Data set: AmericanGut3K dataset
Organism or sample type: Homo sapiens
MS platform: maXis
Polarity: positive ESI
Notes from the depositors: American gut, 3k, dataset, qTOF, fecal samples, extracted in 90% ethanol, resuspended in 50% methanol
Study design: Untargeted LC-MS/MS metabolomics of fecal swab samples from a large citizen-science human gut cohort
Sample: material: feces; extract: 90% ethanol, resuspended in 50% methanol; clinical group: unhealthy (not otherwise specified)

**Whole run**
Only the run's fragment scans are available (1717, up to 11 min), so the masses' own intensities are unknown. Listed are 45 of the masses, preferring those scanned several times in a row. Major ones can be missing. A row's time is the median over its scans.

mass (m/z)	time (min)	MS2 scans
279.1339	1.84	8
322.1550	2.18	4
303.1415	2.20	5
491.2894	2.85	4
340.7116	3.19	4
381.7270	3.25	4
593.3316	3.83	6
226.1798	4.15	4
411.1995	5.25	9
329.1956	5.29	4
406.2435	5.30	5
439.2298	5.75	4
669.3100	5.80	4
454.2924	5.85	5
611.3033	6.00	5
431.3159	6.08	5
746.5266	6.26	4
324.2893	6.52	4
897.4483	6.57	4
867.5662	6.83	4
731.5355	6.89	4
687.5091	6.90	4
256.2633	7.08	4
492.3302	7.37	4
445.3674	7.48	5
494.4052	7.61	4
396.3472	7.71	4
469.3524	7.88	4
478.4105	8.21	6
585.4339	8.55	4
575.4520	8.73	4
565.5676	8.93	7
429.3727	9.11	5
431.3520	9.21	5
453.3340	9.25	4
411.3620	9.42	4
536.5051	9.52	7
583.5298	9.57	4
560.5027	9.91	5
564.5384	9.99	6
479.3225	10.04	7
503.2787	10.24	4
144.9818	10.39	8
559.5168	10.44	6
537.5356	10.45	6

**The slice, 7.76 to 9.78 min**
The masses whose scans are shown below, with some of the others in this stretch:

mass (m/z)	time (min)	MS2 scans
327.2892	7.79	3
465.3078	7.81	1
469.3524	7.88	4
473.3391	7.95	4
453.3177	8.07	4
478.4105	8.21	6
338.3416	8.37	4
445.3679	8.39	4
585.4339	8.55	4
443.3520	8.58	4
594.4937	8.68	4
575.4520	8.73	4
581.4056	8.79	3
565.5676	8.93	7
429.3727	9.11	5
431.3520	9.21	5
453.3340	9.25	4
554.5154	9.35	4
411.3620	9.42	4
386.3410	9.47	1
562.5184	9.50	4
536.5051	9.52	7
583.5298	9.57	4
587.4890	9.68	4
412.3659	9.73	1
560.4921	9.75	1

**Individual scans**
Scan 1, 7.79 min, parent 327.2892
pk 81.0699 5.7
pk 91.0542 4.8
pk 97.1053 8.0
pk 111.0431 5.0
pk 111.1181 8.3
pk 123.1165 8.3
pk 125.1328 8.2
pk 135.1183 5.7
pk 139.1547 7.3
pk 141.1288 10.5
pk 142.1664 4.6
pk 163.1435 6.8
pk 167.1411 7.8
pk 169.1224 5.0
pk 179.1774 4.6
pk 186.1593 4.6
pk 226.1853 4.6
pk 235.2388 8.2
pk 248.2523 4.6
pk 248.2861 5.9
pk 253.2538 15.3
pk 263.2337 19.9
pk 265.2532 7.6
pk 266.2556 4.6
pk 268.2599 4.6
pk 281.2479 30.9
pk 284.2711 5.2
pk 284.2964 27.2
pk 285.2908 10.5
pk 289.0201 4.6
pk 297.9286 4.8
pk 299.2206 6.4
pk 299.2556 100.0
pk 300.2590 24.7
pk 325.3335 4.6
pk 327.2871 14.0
The ion is C20H39O3+.
Annotated peaks:
- 81.0699 C6H9+
- 91.0542 C7H7+
- 111.0431 C6H7O2+
- 123.1165 C9H15+
- 125.1328 C9H17+
- 169.1224 C10H17O2+
- 265.2532 C18H33O+ (C2H6O2 lost)
- 281.2479 C18H33O2+ (C2H6O lost)
- 299.2556 C18H35O3+ (C2H4 lost)
- 327.2871 C20H39O3+ precursor

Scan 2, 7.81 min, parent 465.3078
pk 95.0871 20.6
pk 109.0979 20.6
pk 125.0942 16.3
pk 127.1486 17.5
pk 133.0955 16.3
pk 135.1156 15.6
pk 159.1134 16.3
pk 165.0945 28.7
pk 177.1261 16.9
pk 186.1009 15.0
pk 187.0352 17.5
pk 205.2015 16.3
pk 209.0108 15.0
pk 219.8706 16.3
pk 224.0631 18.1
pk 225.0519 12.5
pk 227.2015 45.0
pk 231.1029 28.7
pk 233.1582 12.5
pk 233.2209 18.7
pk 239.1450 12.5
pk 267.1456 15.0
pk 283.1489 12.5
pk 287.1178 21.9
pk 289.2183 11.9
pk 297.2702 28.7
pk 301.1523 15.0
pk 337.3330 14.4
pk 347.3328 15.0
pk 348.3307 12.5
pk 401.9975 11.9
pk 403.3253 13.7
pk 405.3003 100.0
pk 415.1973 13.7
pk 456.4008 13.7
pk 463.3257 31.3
Low-mass fragments fit 135.1156 C10H15+, 127.1486 C9H19+.

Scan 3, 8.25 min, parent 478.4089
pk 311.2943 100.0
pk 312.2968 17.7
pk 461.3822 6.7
The ion is C26H56NO6+. Some main peaks are unassigned, so the spectrum may be mixed.

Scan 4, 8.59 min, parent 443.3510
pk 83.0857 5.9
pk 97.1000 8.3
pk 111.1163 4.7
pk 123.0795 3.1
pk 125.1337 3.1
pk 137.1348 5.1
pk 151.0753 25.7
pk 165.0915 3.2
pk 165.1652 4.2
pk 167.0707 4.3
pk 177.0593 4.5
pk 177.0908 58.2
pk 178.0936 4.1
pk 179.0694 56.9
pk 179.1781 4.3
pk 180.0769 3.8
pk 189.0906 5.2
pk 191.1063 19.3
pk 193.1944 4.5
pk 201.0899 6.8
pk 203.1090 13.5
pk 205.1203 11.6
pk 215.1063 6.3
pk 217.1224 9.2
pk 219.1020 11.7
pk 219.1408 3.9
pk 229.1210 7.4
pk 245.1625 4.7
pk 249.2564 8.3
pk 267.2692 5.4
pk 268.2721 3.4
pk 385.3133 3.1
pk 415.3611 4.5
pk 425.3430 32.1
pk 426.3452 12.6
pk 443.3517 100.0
The ion is C29H47O3+.
Annotated peaks:
- 83.0857 C6H11+
- 97.1000 C7H13+
- 111.1163 C8H15+
- 123.0795 C8H11O+
- 151.0753 C9H11O2+
- 177.0908 C11H13O2+
- 179.0694 C10H11O3+
- 179.1781 C13H23+
- 189.0906 C12H13O2+
- 191.1063 C12H15O2+
- 193.1944 C14H25+
- 201.0899 C13H13O2+
- 205.1203 C13H17O2+
- 215.1063 C14H15O2+
- 217.1224 C14H17O2+
- 219.1020 C13H15O3+
- 229.1210 C15H17O2+
- 249.2564 C18H33+
- 443.3517 C29H47O3+ precursor

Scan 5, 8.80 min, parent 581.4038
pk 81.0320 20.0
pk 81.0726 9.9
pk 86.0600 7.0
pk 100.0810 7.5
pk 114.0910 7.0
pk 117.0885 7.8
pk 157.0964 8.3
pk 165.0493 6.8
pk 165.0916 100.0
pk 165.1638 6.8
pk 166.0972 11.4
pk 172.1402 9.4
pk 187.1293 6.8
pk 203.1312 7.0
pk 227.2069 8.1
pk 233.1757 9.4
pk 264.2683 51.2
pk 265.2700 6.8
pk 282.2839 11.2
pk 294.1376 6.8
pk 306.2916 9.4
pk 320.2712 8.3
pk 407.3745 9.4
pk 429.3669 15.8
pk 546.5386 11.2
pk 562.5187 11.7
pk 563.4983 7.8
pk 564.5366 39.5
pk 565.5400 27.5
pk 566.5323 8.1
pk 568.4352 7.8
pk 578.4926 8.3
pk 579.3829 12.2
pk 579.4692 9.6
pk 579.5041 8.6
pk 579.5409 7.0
Low-mass fragments fit 165.1638 C12H21+, 86.0600 C4H8NO+.

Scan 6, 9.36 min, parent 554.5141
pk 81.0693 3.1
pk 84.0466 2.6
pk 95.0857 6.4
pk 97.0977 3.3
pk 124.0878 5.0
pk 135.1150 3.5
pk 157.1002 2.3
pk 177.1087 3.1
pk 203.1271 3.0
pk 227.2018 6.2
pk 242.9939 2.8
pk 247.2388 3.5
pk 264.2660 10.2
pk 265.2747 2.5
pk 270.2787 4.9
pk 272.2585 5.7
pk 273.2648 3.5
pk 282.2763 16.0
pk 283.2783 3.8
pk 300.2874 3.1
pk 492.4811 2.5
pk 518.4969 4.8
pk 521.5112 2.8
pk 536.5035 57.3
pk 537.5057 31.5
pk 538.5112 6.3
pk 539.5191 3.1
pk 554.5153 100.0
Likely formula C34H67NO4 ([M+H]+, ion C34H68NO4+). Likely class: Sphingolipids.
Annotated peaks:
- 81.0693 C6H9+
- 95.0857 C7H11+
- 157.1002 C12H13+
- 203.1271 C10H19O4+
- 264.2660 C18H34N+
- 270.2787 C17H36NO+
- 272.2585 C16H34NO2+
- 282.2763 C18H36NO+
- 300.2874 C18H38NO2+
- 536.5035 C34H66NO3+ (H2O lost)
- 554.5153 C34H68NO4+ precursor

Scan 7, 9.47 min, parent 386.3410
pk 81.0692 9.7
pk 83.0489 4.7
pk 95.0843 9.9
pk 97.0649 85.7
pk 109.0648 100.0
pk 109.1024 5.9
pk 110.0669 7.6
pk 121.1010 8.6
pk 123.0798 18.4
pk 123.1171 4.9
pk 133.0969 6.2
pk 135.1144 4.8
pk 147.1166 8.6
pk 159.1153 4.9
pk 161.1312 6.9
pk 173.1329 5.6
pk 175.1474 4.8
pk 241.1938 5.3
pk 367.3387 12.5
The ion is C26H44NO+.
Annotated peaks:
- 81.0692 C6H9+
- 83.0489 C5H7O+
- 95.0843 C7H11+
- 97.0649 C6H9O+
- 109.0648 C7H9O+
- 121.1010 C9H13+
- 123.0798 C8H11O+
- 123.1171 C9H15+
- 147.1166 C11H15+
- 159.1153 C12H15+
- 161.1312 C12H17+
- 175.1474 C13H19+
- 241.1938 C18H25+

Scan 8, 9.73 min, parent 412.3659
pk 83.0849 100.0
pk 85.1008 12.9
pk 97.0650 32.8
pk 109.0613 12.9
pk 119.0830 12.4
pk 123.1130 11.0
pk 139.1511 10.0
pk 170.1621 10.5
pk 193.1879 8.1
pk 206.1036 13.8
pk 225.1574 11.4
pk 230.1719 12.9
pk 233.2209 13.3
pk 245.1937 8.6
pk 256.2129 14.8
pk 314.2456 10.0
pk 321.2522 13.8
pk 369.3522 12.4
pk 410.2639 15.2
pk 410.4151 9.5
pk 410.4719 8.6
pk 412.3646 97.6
Low-mass fragments fit 97.0650 C6H9O+, 85.1008 C6H13+, 83.0849 C6H11+.

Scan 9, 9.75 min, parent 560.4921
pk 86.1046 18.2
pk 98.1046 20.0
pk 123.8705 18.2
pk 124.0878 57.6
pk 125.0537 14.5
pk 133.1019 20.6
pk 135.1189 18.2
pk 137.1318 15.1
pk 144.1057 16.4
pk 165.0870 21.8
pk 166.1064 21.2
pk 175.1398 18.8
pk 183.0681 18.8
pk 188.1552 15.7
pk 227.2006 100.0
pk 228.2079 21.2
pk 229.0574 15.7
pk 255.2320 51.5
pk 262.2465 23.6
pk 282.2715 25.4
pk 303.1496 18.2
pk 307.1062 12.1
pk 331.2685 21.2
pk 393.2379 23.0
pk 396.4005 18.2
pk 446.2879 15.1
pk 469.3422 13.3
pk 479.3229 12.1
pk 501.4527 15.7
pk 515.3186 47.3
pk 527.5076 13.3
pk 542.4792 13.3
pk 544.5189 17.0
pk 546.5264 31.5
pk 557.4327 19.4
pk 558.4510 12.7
Mass differences fit H2O to 542.4792. Low-mass fragments fit 137.1318 C10H17+.

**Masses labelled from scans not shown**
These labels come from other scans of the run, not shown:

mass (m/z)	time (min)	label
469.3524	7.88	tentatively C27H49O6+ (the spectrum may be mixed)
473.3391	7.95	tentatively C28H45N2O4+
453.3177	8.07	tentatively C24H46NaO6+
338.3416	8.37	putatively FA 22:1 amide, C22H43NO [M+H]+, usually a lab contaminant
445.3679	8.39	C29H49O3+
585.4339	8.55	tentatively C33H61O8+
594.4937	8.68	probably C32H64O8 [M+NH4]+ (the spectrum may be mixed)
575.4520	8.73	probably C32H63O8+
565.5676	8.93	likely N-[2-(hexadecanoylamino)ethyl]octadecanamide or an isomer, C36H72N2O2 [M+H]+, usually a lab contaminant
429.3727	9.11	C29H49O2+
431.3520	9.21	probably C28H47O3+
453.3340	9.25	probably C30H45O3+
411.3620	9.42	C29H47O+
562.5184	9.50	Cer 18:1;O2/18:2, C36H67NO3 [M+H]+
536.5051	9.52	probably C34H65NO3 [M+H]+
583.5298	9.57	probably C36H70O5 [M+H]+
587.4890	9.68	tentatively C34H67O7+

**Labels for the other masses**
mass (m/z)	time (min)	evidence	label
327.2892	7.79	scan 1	C20H39O3+
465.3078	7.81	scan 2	unknown
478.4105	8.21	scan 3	probably C26H56NO6+ (the spectrum may be mixed)
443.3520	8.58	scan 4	C29H47O3+
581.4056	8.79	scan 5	unknown
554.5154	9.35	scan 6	probably C34H67NO4 [M+H]+
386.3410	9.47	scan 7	C26H44NO+
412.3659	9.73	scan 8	unknown
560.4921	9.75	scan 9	unknown